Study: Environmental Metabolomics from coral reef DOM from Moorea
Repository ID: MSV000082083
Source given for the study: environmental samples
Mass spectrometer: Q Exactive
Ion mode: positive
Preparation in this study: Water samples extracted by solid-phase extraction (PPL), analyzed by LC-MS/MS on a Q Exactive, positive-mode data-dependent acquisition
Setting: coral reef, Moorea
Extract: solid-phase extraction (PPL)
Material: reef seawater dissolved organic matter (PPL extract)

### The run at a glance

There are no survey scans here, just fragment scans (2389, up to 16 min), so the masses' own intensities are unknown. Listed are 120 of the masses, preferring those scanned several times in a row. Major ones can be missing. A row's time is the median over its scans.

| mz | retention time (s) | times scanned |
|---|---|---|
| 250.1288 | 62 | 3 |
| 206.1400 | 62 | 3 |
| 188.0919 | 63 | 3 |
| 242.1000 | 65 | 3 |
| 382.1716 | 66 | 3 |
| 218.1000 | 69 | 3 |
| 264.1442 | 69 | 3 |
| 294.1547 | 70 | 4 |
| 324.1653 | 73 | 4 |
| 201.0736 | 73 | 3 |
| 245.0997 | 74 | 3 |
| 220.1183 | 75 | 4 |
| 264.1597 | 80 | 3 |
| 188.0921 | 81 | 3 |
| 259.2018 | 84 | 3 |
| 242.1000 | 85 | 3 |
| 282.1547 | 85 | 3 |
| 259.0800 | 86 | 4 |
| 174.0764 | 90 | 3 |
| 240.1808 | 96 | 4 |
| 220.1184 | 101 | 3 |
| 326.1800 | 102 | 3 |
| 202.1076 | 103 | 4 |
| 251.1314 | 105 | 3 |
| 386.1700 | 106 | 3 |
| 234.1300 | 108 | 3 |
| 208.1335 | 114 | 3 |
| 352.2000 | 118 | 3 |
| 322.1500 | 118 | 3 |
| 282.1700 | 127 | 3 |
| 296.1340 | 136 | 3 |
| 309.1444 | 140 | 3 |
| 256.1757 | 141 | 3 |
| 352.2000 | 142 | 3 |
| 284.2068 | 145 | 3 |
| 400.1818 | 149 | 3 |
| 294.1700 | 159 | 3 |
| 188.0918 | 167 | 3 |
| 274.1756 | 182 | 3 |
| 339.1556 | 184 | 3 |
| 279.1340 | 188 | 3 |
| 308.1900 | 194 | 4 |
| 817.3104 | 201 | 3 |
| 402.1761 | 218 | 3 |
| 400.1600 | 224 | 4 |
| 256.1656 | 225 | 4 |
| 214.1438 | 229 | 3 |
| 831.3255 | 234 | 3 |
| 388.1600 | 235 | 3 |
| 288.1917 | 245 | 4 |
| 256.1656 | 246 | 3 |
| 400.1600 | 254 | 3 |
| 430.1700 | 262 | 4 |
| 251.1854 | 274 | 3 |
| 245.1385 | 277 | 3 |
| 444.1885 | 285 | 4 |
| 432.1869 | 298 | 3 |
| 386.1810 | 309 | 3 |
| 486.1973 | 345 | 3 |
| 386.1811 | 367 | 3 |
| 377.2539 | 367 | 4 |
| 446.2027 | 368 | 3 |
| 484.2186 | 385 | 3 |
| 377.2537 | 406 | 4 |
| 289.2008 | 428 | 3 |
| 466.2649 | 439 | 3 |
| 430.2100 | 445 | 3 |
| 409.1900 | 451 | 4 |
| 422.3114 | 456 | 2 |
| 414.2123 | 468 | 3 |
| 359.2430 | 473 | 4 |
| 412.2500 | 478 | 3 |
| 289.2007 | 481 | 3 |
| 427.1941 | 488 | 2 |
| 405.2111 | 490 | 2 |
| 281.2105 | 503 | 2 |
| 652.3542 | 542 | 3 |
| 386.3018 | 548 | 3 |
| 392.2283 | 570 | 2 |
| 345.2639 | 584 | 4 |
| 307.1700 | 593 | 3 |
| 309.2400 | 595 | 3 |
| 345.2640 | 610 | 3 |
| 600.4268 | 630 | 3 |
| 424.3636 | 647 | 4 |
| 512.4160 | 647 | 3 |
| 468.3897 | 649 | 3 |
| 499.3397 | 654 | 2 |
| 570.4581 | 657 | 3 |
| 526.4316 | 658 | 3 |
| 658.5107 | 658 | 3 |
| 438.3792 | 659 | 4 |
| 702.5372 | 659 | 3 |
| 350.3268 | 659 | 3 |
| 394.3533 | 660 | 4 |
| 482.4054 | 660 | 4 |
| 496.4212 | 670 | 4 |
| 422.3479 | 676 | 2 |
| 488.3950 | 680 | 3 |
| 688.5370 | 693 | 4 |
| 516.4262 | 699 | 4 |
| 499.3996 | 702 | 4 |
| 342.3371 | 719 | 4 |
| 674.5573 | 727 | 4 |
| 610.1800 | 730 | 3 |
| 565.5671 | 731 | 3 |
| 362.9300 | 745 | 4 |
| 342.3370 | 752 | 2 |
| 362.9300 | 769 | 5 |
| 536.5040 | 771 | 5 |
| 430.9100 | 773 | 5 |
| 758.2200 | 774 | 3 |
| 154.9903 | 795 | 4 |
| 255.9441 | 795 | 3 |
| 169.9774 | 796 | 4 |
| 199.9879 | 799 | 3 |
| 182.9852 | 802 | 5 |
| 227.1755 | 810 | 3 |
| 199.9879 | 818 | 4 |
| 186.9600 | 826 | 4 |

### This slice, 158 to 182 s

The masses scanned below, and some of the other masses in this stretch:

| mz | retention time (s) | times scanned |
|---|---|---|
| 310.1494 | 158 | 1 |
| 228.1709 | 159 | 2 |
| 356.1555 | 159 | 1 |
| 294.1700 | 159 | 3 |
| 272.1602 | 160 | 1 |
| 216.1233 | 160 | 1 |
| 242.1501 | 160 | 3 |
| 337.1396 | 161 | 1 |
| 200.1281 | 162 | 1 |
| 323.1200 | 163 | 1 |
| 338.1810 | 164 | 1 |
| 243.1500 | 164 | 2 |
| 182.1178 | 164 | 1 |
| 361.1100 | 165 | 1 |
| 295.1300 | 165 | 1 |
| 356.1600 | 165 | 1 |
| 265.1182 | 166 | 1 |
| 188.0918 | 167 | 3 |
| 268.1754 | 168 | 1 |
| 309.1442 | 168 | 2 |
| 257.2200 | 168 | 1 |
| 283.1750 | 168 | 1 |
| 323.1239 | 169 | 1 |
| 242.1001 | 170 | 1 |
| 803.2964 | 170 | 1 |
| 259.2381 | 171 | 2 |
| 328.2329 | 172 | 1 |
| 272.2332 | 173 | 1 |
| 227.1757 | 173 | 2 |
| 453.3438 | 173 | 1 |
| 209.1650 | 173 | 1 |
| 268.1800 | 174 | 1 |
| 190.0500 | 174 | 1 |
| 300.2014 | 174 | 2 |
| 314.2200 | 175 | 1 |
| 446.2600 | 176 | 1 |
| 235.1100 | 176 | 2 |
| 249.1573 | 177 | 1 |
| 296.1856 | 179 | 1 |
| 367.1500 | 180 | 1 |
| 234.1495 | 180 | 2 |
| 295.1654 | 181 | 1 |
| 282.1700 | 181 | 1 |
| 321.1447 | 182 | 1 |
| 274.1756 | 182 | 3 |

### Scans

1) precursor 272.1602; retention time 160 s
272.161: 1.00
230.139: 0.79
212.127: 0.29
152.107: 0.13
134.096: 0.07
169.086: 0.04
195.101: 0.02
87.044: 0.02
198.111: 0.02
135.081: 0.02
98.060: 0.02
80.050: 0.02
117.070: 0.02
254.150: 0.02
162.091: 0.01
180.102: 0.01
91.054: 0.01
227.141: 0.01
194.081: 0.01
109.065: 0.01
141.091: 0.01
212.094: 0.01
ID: Small ions: 152.107 C9H14NO+, 134.096 C9H12N+. Formula: undetermined. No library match.

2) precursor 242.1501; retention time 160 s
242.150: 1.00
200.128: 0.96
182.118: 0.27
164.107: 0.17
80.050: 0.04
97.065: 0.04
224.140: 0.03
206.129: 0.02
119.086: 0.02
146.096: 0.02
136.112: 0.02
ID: C11H20N3O3+; most likely C11H19N3O3 as [M+H]+. No structure assigned. Confidence 0.97.
Structure candidates for C11H19N3O3 [M+H]+, most likely first: CC1(O)CC2CNC(=N)NC2(C)C(=O)CC1O 0.12; CC12CC3CNC(=N)NC3(C)C(O)(CC1O)O2 0.09; none of these 0.79
Fragment ions: 80.050 C5H6N+; 164.107 C10H14NO+ loss of CH6N2O2; 182.118 C10H16NO2+ loss of CH4N2O; 200.128 C10H18NO3+ loss of CH2N2; 242.150 C11H20N3O3+ precursor

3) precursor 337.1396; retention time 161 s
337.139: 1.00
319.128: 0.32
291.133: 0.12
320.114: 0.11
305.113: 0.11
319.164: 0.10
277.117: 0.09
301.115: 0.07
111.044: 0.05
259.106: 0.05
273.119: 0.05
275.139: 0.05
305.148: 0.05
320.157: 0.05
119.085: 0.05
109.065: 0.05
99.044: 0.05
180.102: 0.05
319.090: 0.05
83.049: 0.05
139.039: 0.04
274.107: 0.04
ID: The ion is C16H21N2O6+.

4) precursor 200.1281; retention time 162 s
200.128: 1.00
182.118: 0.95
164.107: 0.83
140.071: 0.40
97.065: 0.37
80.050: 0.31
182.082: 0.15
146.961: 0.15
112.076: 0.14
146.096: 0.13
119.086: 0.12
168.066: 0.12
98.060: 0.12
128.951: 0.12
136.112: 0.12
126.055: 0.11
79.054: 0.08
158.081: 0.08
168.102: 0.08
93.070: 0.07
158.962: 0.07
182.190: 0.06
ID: The ion is C10H18NO3+. Confidence 0.96.
Fragment ions: 79.054 C6H7+; 80.050 C5H6N+; 93.070 C7H9+; 97.065 C6H9O+; 98.060 C5H8NO+; 112.076 C6H10NO+ loss of C4H8O2; 119.086 C9H11+; 126.055 C6H8NO2+ loss of C4H10O; 136.112 C9H14N+ loss of CH2O2 + H2O; 140.071 C7H10NO2+ loss of C3H8O; 146.096 C10H12N+ loss of 3 H2O; 158.081 C7H12NO3+ loss of C3H6; 164.107 C10H14NO+ loss of 2 H2O; 168.102 C9H14NO2+ loss of CH4O; 182.118 C10H16NO2+ loss of H2O; 200.128 C10H18NO3+ precursor

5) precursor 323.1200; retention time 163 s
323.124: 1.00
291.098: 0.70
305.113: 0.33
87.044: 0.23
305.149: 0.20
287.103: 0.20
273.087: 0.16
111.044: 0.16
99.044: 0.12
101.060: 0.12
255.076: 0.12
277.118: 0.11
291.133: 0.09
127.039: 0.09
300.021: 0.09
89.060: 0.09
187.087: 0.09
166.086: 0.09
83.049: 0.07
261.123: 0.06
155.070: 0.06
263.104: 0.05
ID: Small ions: 155.070 C8H11O3+, 127.039 C6H7O3+, 111.044 C6H7O2+, 101.060 C5H9O2+, 99.044 C5H7O2+, 89.060 C4H9O2+, 87.044 C4H7O2+, 83.049 C5H7O+. Formula: undetermined. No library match.

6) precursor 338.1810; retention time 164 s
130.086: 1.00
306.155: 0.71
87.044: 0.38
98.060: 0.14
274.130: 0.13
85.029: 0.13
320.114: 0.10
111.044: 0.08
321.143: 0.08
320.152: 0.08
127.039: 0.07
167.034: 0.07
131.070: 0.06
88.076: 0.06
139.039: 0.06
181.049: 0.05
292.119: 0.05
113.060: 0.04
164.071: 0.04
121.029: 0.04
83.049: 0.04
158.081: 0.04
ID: C14H28NO8+; most likely C14H27NO8 as [M+H]+. No structure assigned. A better scan would help confirm this. Confidence 0.82.
Fragment ions: 85.029 C4H5O2+; 87.044 C4H7O2+; 88.076 C4H10NO+; 98.060 C5H8NO+; 111.044 C6H7O2+; 113.060 C6H9O2+; 121.029 C7H5O2+; 127.039 C6H7O3+; 130.086 C6H12NO2+; 131.070 C6H11O3+; 139.039 C7H7O3+; 164.071 C9H10NO2+; 167.034 C8H7O4+; 181.049 C9H9O4+; 306.155 C13H24NO7+ loss of CH4O

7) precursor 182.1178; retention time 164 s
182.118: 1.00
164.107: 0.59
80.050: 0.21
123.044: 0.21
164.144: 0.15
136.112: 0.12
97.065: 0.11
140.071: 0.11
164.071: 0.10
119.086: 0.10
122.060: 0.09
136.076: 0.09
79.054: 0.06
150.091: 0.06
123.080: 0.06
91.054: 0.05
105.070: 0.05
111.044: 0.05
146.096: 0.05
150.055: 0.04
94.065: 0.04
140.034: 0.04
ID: The ion is C10H16NO2+. Confidence 0.99.
Fragment ions: 79.054 C6H7+; 80.050 C5H6N+; 91.054 C7H7+ loss of C3H9NO2; 94.065 C6H8N+ loss of C4H8O2; 97.065 C6H9O+ loss of C4H7NO; 105.070 C8H9+ loss of C2H7NO2; 111.044 C6H7O2+ loss of C4H9N; 119.086 C9H11+ loss of CH5NO2; 122.060 C7H8NO+ loss of C3H8O; 123.044 C7H7O2+ loss of C3H9N; 123.080 C8H11O+ loss of C2H5NO; 136.076 C8H10NO+ loss of C2H6O; 136.112 C9H14N+ loss of CH2O2; 140.071 C7H10NO2+ loss of C3H6; 146.096 C10H12N+ loss of 2 H2O; 150.091 C9H12NO+ loss of CH4O; 164.107 C10H14NO+ loss of H2O; 182.118 C10H16NO2+ precursor

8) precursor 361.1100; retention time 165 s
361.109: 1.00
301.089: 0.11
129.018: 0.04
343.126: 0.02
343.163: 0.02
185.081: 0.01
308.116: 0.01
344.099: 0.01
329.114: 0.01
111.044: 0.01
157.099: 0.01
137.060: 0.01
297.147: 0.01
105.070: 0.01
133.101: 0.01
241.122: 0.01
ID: Best ion formula, uncertain: C13H22NaO10+. A better scan would help confirm this. Confidence 0.74.
Fragment ions: 105.070 C8H9+; 111.044 C6H7O2+; 129.018 C5H5O4+; 133.101 C10H13+; 137.060 C8H9O2+; 185.081 C9H13O4+; 301.089 C11H18NaO8+ loss of C2H4O2; 361.109 C13H22NaO10+ precursor

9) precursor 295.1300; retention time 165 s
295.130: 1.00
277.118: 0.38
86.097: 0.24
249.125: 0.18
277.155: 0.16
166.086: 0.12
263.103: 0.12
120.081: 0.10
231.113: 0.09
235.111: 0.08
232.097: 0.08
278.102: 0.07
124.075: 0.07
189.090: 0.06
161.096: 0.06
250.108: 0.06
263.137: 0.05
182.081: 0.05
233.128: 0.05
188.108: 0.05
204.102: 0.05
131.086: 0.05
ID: C14H19N2O5+; most likely C14H18N2O5 as [M+H]+. No structure assigned. Confidence 0.78.
Fragment ions: 86.097 C5H12N+; 120.081 C8H10N+; 124.075 C7H10NO+; 131.086 C10H11+; 161.096 C11H13O+; 166.086 C9H12NO2+; 182.081 C9H12NO3+; 188.108 C12H14NO+; 189.090 C12H13O2+; 204.102 C12H14NO2+ loss of C2H5NO3; 231.113 C13H15N2O2+ loss of CH2O2 + H2O; 232.097 C13H14NO3+ loss of CH5NO2; 233.128 C13H17N2O2+ loss of CH2O3; 250.108 C13H16NO4+ loss of CH3NO; 263.103 C13H15N2O4+ loss of CH4O; 277.118 C14H17N2O4+ loss of H2O; 278.102 C14H16NO5+ loss of NH3; 295.130 C14H19N2O5+ precursor

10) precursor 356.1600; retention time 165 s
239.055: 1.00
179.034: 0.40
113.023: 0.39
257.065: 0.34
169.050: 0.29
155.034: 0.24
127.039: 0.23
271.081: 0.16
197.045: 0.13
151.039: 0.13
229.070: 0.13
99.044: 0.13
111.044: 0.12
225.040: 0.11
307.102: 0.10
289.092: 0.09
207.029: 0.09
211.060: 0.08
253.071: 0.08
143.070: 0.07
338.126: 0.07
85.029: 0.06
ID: Small ions: 169.050 C8H9O4+, 155.034 C7H7O4+, 143.070 C7H11O3+, 127.039 C6H7O3+, 113.023 C5H5O3+, 111.044 C6H7O2+, 99.044 C5H7O2+, 85.029 C4H5O2+. Formula: undetermined. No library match.

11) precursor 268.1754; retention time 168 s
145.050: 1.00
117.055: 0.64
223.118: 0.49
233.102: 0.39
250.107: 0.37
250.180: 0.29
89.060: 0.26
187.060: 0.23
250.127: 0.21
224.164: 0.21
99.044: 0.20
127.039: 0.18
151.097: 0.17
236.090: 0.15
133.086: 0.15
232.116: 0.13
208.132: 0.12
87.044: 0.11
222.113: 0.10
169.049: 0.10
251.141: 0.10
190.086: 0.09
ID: C11H26NO6+; most likely C11H22O6 as [M+NH4]+. No structure assigned. Confidence 0.88.
Fragment ions: 87.044 C4H7O2+; 89.060 C4H9O2+; 99.044 C5H7O2+; 117.055 C5H9O3+; 127.039 C6H7O3+; 133.086 C6H13O3+; 145.050 C6H9O4+; 151.097 C6H15O4+; 223.118 C9H19O6+ loss of C2H7N

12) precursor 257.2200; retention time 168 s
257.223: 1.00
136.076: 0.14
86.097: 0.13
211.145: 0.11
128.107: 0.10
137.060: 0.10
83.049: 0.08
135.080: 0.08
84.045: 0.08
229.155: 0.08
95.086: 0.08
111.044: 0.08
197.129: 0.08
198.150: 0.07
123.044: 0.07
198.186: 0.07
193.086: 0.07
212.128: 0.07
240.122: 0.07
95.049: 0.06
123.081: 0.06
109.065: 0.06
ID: Best ion formula, uncertain: C14H29N2O2+. Confidence 0.60.
Fragment ions: 83.049 C5H7O+; 84.045 C4H6NO+; 86.097 C5H12N+; 95.049 C6H7O+; 95.086 C7H11+; 109.065 C7H9O+; 111.044 C6H7O2+; 123.044 C7H7O2+; 123.081 C8H11O+; 128.107 C7H14NO+; 135.080 C9H11O+; 136.076 C8H10NO+; 137.060 C8H9O2+; 198.150 C11H20NO2+ loss of C3H9N; 198.186 C12H24NO+ loss of C2H5NO; 257.223 C14H29N2O2+ precursor

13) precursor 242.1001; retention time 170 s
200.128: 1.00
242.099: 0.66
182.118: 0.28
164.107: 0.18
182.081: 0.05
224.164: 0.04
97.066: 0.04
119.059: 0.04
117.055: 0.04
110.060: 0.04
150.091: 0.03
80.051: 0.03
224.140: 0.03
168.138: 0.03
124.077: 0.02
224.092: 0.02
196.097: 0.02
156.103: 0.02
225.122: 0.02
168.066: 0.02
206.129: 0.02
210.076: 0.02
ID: Best ion formula, uncertain: C9H17NNaO5+. A better scan would help confirm this.

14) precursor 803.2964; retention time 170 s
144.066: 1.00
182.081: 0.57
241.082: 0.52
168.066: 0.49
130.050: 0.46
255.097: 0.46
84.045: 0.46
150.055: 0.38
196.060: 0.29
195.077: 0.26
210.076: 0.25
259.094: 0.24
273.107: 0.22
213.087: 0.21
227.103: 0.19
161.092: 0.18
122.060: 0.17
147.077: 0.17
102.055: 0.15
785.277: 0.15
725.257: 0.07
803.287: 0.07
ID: Best ion formula, uncertain: C32H47N6O18+. Confidence 0.52.
Fragment ions: 84.045 C4H6NO+; 102.055 C4H8NO2+; 122.060 C7H8NO+; 130.050 C5H8NO3+; 144.066 C6H10NO3+; 147.077 C5H11N2O3+; 150.055 C8H8NO2+; 161.092 C6H13N2O3+; 168.066 C8H10NO3+; 182.081 C9H12NO3+; 195.077 C9H11N2O3+; 196.060 C9H10NO4+; 210.076 C10H12NO4+; 213.087 C9H13N2O4+; 227.103 C10H15N2O4+; 241.082 C10H13N2O5+; 255.097 C11H15N2O5+; 259.094 C11H11N6O2+; 803.287 C32H47N6O18+ precursor

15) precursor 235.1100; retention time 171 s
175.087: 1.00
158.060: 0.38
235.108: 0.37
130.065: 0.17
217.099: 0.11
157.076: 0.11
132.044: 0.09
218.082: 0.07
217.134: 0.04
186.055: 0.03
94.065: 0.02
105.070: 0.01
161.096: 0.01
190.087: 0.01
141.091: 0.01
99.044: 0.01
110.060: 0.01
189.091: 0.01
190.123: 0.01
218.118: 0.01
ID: C12H15N2O3+; most likely C12H14N2O3 as [M+H]+. No structure assigned. Confidence 0.87.
Fragment ions: 130.065 C9H8N+; 132.044 C8H6NO+; 157.076 C10H9N2+ loss of C2H6O3; 158.060 C10H8NO+ loss of C2H7NO2; 175.087 C10H11N2O+ loss of C2H4O2; 218.082 C12H12NO3+ loss of NH3; 235.108 C12H15N2O3+ precursor

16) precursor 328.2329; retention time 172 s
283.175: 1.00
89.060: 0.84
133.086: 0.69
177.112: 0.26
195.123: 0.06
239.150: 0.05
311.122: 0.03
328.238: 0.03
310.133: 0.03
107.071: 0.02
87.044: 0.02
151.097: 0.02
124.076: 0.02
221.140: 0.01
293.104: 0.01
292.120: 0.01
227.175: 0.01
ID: Tentatively CCOCCOCCOCCOCCOCCOCCO (C14H30O7, [M+NH4]+). Confidence 0.63. Class: Organooxygen compounds.
Structure candidates for C14H30O7 [M+NH4]+, most likely first: CCOCCOCCOCCOCCOCCOCCO 0.63; none of these 0.37
Fragment ions: 89.060 C4H9O2+; 133.086 C6H13O3+; 177.112 C8H17O4+; 195.123 C8H19O5+; 239.150 C10H23O6+ loss of C4H11NO; 283.175 C12H27O7+ loss of C2H7N

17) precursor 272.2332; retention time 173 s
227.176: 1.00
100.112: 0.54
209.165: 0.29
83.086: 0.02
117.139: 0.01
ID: Mass differences fit C2H7N to 227.176. Formula candidates: C14H30N3O2+ 0.80. If right, neutral C14H29N3O2, [M+H]+. Assuming C14H30N3O2+: peaks explained: 227.176 C12H23N2O2+, 209.165 C12H21N2O+, 100.112 C6H14N+. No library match.

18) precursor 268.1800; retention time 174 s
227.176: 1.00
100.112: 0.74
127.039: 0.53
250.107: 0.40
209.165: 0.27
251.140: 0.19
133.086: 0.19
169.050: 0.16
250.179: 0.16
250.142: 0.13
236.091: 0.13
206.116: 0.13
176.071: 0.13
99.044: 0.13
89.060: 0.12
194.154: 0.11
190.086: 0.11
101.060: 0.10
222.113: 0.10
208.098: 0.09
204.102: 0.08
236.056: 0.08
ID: Small ions: 100.112 C6H14N+, 89.060 C4H9O2+. Formula: undetermined. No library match.

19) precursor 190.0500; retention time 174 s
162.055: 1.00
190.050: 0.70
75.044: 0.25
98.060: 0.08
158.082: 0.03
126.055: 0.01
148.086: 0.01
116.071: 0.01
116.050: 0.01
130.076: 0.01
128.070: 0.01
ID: Likely Kynurenic acid, O=C(O)c1cc(=O)c2ccccc2[nH]1 (C10H7NO3, [M+H]+). Confidence 0.77.
Structure candidates for C10H7NO3 [M+H]+, most likely first: Kynurenic acid, O=C(O)c1cc(=O)c2ccccc2[nH]1 0.77; 8-hydroxy-2-quinolinecarboxylic acid, O=C(O)c1ccc2cccc(O)c2n1 0.05; none of these 0.18
Fragment ions: 162.055 C9H8NO2+ loss of CO; 190.050 C10H8NO3+ precursor

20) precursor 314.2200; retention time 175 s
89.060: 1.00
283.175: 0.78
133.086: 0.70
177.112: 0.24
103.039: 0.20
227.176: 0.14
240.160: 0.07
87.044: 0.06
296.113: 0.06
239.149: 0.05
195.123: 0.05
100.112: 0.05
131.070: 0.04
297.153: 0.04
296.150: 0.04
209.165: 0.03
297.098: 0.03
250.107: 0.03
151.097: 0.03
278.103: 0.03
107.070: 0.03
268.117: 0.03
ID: Small ions: 103.039 C4H7O3+, 100.112 C6H14N+, 89.060 C4H9O2+, 87.044 C4H7O2+. Often a marker: 89.060 (polyethylene glycol unit); isomers are possible. Formula: undetermined. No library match.

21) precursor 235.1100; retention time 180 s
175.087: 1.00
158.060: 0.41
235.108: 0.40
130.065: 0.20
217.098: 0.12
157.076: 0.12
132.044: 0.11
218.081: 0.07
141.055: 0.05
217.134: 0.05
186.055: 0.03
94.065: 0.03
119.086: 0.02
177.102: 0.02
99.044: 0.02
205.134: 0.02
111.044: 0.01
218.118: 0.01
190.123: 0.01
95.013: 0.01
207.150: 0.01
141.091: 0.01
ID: C12H15N2O3+; most likely C12H14N2O3 as [M+H]+. No structure assigned. Confidence 0.86.
Fragment ions: 130.065 C9H8N+; 132.044 C8H6NO+; 141.055 C7H9O3+ loss of C5H6N2; 157.076 C10H9N2+ loss of C2H6O3; 158.060 C10H8NO+ loss of C2H7NO2; 175.087 C10H11N2O+ loss of C2H4O2; 217.098 C12H13N2O2+ loss of H2O; 218.081 C12H12NO3+ loss of NH3; 235.108 C12H15N2O3+ precursor

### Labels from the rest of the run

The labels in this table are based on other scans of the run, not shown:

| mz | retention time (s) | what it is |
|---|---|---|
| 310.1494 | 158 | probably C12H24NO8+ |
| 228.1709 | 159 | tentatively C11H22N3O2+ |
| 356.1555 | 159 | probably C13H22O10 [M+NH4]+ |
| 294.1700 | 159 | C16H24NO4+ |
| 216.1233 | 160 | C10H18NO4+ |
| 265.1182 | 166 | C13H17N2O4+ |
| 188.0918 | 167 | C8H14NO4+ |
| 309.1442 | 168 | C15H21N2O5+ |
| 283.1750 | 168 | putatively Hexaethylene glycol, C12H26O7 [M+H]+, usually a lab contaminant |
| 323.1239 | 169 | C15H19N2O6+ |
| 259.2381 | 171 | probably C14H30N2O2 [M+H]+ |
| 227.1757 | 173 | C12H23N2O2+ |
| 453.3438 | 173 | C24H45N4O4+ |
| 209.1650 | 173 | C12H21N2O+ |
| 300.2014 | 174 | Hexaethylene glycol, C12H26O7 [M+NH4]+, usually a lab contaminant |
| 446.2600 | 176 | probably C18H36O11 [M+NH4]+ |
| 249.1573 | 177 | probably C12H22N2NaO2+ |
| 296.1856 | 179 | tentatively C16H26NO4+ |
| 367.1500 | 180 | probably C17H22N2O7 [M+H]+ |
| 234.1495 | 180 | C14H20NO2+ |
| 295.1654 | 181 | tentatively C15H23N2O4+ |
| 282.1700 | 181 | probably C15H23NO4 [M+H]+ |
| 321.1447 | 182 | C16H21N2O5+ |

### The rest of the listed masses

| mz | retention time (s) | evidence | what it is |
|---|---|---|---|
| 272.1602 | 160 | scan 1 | unlabelled |
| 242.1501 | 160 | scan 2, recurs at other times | probably C11H19N3O3 [M+H]+ (perhaps background, or a peak's tail) |
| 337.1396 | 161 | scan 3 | probably C16H21N2O6+ |
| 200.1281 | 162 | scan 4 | C10H18NO3+ |
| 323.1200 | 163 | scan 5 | unlabelled |
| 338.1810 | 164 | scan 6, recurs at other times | probably C14H27NO8 [M+H]+ (perhaps background, or a peak's tail) |
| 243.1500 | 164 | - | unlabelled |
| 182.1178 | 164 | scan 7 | C10H16NO2+ |
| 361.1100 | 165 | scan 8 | tentatively C13H22NaO10+ |
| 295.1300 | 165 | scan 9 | probably C14H18N2O5 [M+H]+ |
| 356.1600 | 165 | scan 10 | unlabelled |
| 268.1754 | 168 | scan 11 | probably C11H22O6 [M+NH4]+ |
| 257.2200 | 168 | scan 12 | tentatively C14H29N2O2+ |
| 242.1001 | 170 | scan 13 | tentatively C9H17NNaO5+ |
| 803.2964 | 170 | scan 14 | tentatively C32H47N6O18+ |
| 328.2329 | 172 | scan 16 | tentatively CCOCCOCCOCCOCCOCCOCCO, C14H30O7 [M+NH4]+, usually a lab contaminant |
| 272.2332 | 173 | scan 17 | unlabelled |
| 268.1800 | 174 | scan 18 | unlabelled |
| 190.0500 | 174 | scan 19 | likely Kynurenic acid, C10H7NO3 [M+H]+ |
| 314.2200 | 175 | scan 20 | unlabelled |
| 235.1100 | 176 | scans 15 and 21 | probably C12H14N2O3 [M+H]+ |
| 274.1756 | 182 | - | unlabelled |